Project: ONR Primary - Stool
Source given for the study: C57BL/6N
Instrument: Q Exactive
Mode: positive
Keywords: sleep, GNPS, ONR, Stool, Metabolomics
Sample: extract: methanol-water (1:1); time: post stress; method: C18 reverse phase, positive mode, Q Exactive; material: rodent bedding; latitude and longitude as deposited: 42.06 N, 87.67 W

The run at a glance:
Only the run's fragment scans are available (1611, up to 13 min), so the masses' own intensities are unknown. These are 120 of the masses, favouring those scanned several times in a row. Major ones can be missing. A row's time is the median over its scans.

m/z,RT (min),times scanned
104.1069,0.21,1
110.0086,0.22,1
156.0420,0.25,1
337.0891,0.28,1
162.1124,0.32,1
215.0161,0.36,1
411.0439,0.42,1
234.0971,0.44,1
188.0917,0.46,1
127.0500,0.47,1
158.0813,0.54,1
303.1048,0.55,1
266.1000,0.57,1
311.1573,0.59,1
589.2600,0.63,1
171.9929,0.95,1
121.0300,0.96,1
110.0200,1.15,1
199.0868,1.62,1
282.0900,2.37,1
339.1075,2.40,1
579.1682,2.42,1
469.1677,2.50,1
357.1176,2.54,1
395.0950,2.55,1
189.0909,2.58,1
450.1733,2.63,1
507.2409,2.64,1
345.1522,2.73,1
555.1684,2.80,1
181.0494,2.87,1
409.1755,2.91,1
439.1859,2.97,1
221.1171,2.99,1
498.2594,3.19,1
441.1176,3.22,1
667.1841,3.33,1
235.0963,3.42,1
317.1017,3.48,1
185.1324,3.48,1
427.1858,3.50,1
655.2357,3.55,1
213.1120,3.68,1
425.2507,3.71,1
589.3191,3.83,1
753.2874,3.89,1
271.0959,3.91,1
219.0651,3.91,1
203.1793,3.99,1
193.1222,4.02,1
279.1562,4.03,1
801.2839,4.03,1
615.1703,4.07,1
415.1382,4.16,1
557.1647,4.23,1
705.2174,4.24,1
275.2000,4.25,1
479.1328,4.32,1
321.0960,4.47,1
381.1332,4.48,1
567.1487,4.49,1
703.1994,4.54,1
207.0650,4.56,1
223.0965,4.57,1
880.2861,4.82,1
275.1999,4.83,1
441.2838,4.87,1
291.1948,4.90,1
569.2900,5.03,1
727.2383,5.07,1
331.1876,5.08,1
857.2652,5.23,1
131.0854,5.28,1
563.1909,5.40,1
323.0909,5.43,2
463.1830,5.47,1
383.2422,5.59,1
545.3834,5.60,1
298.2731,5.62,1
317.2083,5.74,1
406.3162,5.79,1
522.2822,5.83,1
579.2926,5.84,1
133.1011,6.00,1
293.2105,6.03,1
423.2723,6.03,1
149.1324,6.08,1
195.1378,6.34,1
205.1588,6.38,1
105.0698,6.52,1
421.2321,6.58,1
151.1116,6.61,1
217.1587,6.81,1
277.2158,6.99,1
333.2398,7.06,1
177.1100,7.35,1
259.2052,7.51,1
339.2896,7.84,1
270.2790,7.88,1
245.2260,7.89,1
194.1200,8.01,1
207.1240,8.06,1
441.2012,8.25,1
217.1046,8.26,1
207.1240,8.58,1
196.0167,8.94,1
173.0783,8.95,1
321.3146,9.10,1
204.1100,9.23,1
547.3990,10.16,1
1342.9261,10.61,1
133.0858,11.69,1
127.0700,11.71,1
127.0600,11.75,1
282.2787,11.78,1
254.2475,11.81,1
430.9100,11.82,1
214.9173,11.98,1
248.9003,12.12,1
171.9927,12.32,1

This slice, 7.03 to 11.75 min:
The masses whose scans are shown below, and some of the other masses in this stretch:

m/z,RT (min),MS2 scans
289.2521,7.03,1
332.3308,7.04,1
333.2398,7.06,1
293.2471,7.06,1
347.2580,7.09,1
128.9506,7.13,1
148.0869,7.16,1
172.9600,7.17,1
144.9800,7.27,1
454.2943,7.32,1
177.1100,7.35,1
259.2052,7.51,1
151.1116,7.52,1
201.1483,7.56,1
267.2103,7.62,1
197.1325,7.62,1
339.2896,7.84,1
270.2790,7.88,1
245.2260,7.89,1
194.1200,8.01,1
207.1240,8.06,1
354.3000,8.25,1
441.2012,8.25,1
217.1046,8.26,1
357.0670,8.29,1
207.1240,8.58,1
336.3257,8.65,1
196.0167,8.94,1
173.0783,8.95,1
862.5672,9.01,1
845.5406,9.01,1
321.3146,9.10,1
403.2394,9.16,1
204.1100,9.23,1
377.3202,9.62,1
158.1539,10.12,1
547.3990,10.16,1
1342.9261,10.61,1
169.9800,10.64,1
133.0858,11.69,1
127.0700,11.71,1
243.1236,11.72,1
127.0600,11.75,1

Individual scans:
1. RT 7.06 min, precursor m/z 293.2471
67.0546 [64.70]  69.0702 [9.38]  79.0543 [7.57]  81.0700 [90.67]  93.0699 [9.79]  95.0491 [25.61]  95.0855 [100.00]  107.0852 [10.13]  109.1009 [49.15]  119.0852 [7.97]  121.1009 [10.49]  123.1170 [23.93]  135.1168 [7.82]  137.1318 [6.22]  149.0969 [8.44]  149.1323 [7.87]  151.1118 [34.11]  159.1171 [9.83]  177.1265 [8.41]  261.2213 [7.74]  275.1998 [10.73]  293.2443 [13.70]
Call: Tentatively the lipid FA 18:3 methyl ester (C19H32O2, [M+H]+).
Annotated peaks: 67.0546 C5H7+ | 69.0702 C5H9+ | 79.0543 C6H7+ | 81.0700 C6H9+ | 93.0699 C7H9+ | 95.0491 C6H7O+ | 95.0855 C7H11+ | 107.0852 C8H11+ | 109.1009 C8H13+ | 119.0852 C9H11+ | 121.1009 C9H13+ | 123.1170 C9H15+ | 135.1168 C10H15+ | 137.1318 C10H17+ | 149.0969 C10H13O+ | 149.1323 C11H17+ | 151.1118 C10H15O+ | 159.1171 C12H15+ | 177.1265 C12H17O+ | 261.2213 C18H29O+ (CH4O lost) | 293.2443 C19H33O2+ precursor

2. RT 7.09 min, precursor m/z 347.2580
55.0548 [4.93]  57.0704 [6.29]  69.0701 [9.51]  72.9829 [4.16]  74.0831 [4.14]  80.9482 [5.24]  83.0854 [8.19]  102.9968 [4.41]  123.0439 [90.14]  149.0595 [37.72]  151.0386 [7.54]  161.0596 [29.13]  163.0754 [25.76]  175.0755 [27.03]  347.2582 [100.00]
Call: The ion is C22H35O3+.
Annotated peaks: 55.0548 C4H7+ | 57.0704 C4H9+ | 69.0701 C5H9+ | 83.0854 C6H11+ | 123.0439 C7H7O2+ | 149.0595 C9H9O2+ | 151.0386 C8H7O3+ | 161.0596 C10H9O2+ | 163.0754 C10H11O2+ | 175.0755 C11H11O2+ | 347.2582 C22H35O3+ precursor

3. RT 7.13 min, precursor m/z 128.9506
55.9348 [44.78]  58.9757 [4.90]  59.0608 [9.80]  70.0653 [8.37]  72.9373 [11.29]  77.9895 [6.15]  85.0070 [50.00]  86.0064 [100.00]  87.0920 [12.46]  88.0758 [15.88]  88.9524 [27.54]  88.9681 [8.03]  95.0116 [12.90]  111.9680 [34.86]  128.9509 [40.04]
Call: Reads as inorganic or metal-containing ion. A better scan would help confirm this.

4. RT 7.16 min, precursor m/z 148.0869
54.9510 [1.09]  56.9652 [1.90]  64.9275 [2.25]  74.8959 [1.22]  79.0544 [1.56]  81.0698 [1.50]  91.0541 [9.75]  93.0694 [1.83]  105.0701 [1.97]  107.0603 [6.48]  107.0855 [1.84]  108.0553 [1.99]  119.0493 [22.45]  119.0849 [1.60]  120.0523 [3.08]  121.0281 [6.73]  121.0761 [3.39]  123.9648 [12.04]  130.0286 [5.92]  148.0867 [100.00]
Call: C8H10N3+; most likely C8H9N3 as [M+H]+. No structure assigned.

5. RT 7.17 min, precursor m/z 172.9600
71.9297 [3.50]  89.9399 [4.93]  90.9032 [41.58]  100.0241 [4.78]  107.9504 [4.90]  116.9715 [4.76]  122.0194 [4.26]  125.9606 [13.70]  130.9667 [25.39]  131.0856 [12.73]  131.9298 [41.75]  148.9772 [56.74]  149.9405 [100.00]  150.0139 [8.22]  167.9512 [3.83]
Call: Reads as inorganic or metal-containing ion.

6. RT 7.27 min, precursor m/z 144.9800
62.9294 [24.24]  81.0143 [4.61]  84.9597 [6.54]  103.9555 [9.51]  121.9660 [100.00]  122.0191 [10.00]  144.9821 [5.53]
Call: Reads as inorganic or metal-containing ion.

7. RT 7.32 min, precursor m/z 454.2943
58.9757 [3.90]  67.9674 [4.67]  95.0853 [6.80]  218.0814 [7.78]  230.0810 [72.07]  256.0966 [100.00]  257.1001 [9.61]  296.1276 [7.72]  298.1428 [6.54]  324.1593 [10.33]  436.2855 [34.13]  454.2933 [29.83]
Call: [M+H]+ of C28H39NO4; a weak lead is sambutoxin, CCC(C)CC(C)C=C(C)C1OC(c2c(O)c(-c3ccc(O)cc3)cn(C)c2=O)CCC1C or something close to it. Likely class: Prenol lipids.
Structure candidates for C28H39NO4 [M+H]+, most likely first: sambutoxin, CCC(C)CC(C)C=C(C)C1OC(c2c(O)c(-c3ccc(O)cc3)cn(C)c2=O)CCC1C, p=0.39 | not listed, p=0.61
Annotated peaks: 95.0853 C7H11+ | 218.0814 C12H12NO3+ | 230.0810 C13H12NO3+ | 256.0966 C15H14NO3+ | 296.1276 C18H18NO3+ | 298.1428 C18H20NO3+ | 324.1593 C20H22NO3+ | 436.2855 C28H38NO3+ (H2O lost) | 454.2933 C28H40NO4+ precursor

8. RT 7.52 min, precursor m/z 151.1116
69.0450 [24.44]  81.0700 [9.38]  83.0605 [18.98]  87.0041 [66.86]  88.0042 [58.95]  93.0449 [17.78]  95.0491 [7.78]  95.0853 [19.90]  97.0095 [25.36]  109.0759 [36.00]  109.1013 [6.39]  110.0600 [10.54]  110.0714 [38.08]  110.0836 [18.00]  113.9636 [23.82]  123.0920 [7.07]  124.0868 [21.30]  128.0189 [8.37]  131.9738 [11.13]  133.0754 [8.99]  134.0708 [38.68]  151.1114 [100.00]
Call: The ion is C10H15O+. A better scan would help confirm this.

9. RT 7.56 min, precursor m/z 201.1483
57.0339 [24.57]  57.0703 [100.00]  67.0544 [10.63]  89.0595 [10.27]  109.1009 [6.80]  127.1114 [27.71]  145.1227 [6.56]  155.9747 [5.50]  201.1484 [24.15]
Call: The ion is C11H21O3+.
Annotated peaks: 57.0339 C3H5O+ | 57.0703 C4H9+ | 67.0544 C5H7+ | 109.1009 C8H13+ (C3H8O3 lost) | 127.1114 C8H15O+ (C3H6O2 lost) | 145.1227 C8H17O2+ (C3H4O lost) | 201.1484 C11H21O3+ precursor

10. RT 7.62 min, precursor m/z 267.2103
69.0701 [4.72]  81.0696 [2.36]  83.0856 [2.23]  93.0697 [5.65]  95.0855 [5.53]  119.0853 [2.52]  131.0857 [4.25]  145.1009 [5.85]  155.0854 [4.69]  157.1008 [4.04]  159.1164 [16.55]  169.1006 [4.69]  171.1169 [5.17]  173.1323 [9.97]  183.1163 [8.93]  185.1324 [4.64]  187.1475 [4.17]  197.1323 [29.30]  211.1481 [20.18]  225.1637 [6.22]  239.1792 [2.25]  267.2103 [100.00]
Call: The ion is C20H27+.
Annotated peaks: 69.0701 C5H9+ | 81.0696 C6H9+ | 83.0856 C6H11+ | 93.0697 C7H9+ | 95.0855 C7H11+ | 119.0853 C9H11+ | 131.0857 C10H11+ | 145.1009 C11H13+ | 155.0854 C12H11+ | 157.1008 C12H13+ | 159.1164 C12H15+ | 169.1006 C13H13+ (C7H14 lost) | 171.1169 C13H15+ (C7H12 lost) | 173.1323 C13H17+ (C7H10 lost) | 183.1163 C14H15+ (C6H12 lost) | 185.1324 C14H17+ (C6H10 lost) | 187.1475 C14H19+ (C6H8 lost) | 197.1323 C15H17+ (C5H10 lost) | 211.1481 C16H19+ (C4H8 lost) | 225.1637 C17H21+ (C3H6 lost) | 239.1792 C18H23+ (C2H4 lost) | 267.2103 C20H27+ precursor

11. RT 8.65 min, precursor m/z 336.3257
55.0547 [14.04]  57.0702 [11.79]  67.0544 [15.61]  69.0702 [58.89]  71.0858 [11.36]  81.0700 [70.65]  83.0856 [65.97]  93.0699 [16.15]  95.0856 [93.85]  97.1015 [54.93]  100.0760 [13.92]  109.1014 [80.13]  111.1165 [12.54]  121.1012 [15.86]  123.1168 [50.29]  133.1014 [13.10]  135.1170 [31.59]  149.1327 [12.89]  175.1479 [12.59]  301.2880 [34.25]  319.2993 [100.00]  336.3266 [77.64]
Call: Tentatively the lipid FA 22:2 amide (C22H41NO, [M+H]+).
Annotated peaks: 55.0547 C4H7+ | 57.0702 C4H9+ | 67.0544 C5H7+ | 69.0702 C5H9+ | 71.0858 C5H11+ | 81.0700 C6H9+ | 83.0856 C6H11+ | 93.0699 C7H9+ | 95.0856 C7H11+ | 97.1015 C7H13+ | 100.0760 C5H10NO+ | 109.1014 C8H13+ | 111.1165 C8H15+ | 121.1012 C9H13+ | 123.1168 C9H15+ | 133.1014 C10H13+ | 135.1170 C10H15+ | 149.1327 C11H17+ | 175.1479 C13H19+ | 301.2880 C22H37+ (H2O + NH3 lost) | 319.2993 C22H39O+ (NH3 lost) | 336.3266 C22H42NO+ precursor

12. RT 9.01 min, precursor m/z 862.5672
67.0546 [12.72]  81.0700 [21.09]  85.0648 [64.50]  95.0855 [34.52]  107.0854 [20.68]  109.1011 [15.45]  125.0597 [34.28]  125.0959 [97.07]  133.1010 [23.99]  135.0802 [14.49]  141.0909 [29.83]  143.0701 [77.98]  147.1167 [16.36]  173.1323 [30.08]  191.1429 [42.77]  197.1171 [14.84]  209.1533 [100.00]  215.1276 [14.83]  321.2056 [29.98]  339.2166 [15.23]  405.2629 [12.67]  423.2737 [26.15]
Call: Best ion formula, uncertain: C48H80NO12+. Another ion of the same compound would help confirm this.
Annotated peaks: 67.0546 C5H7+ | 81.0700 C6H9+ | 85.0648 C5H9O+ | 95.0855 C7H11+ | 107.0854 C8H11+ | 109.1011 C8H13+ | 125.0597 C7H9O2+ | 125.0959 C8H13O+ | 133.1010 C10H13+ | 135.0802 C9H11O+ | 141.0909 C8H13O2+ | 143.0701 C7H11O3+ | 147.1167 C11H15+ | 173.1323 C13H17+ | 191.1429 C13H19O+ | 197.1171 C11H17O3+ | 209.1533 C13H21O2+ | 215.1276 C11H19O4+ | 321.2056 C19H29O4+ | 339.2166 C19H31O5+ | 405.2629 C24H37O5+ | 423.2737 C24H39O6+

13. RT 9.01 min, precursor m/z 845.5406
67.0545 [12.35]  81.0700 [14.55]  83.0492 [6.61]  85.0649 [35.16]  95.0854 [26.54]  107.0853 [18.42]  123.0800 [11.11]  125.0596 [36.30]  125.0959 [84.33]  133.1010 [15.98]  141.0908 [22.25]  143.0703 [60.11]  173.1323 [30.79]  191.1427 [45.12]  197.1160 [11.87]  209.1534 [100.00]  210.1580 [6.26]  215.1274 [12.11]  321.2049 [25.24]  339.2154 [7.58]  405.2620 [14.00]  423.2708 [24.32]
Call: Best ion formula, uncertain: C48H77O12+.
Annotated peaks: 67.0545 C5H7+ | 81.0700 C6H9+ | 83.0492 C5H7O+ | 85.0649 C5H9O+ | 95.0854 C7H11+ | 107.0853 C8H11+ | 123.0800 C8H11O+ | 125.0596 C7H9O2+ | 125.0959 C8H13O+ | 133.1010 C10H13+ | 141.0908 C8H13O2+ | 143.0703 C7H11O3+ | 173.1323 C13H17+ | 191.1427 C13H19O+ | 209.1534 C13H21O2+ | 215.1274 C11H19O4+ | 321.2049 C19H29O4+ | 339.2154 C19H31O5+ | 405.2620 C24H37O5+

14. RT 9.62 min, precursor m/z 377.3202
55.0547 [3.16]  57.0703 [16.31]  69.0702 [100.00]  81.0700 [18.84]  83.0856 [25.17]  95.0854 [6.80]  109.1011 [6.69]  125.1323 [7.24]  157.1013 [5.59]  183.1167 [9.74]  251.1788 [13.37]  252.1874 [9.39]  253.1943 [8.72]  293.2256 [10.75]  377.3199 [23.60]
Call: The ion is C28H41+. Likely class: Steroids and steroid derivatives.
Annotated peaks: 57.0703 C4H9+ | 69.0702 C5H9+ | 81.0700 C6H9+ | 83.0856 C6H11+ | 95.0854 C7H11+ | 109.1011 C8H13+ | 125.1323 C9H17+ | 157.1013 C12H13+ | 183.1167 C14H15+ | 251.1788 C19H23+ | 253.1943 C19H25+ | 293.2256 C22H29+ (C6H12 lost) | 377.3199 C28H41+ precursor

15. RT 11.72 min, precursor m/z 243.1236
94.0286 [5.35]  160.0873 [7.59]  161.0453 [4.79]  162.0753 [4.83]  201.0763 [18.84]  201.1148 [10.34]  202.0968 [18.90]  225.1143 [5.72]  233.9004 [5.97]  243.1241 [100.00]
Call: Best ion formula, uncertain: C13H15N4O+.
Annotated peaks: 94.0286 C5H4NO+ | 160.0873 C9H10N3+ (C4H5NO lost) | 161.0453 C7H5N4O+ (C6H10 lost) | 201.0763 C10H9N4O+ (C3H6 lost) | 202.0968 C11H12N3O+ (C2H3N lost) | 225.1143 C13H13N4+ (H2O lost) | 243.1241 C13H15N4O+ precursor

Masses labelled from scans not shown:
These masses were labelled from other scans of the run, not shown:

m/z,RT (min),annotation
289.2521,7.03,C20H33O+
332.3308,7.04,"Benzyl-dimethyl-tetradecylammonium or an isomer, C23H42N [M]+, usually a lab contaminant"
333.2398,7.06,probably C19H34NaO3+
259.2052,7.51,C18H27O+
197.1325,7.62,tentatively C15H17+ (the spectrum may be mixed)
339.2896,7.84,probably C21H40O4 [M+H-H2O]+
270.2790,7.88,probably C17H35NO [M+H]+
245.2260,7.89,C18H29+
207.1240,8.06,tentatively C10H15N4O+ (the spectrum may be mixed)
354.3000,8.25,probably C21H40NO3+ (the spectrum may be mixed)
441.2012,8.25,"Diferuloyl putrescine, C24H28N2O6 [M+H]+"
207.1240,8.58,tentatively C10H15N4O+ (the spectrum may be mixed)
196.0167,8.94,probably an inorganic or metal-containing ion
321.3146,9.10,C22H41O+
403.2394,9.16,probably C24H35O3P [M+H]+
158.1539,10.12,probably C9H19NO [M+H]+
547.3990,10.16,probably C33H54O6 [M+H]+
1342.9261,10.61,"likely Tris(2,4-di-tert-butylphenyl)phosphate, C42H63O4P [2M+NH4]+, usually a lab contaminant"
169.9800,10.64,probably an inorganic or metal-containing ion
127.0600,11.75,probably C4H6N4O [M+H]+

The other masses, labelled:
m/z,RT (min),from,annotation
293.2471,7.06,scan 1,"tentatively FA 18:3 methyl ester, C19H32O2 [M+H]+"
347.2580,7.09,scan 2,C22H35O3+
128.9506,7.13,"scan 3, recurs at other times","probably an inorganic or metal-containing ion (perhaps background, or a peak's tail)"
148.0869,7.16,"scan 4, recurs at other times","probably C8H9N3 [M+H]+ (perhaps background, or a peak's tail)"
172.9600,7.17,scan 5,probably an inorganic or metal-containing ion
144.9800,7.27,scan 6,probably an inorganic or metal-containing ion
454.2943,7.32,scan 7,"tentatively sambutoxin or an isomer, C28H39NO4 [M+H]+"
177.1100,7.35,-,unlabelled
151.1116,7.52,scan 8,probably C10H15O+
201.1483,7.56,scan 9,C11H21O3+
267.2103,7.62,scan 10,C20H27+
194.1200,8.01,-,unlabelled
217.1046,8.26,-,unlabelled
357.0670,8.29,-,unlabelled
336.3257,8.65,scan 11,"tentatively FA 22:2 amide, C22H41NO [M+H]+, usually a lab contaminant"
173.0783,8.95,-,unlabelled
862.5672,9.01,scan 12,tentatively C48H80NO12+
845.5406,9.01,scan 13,tentatively C48H77O12+
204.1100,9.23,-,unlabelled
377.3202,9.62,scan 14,C28H41+
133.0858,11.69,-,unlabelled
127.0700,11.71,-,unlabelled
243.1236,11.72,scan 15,tentatively C13H15N4O+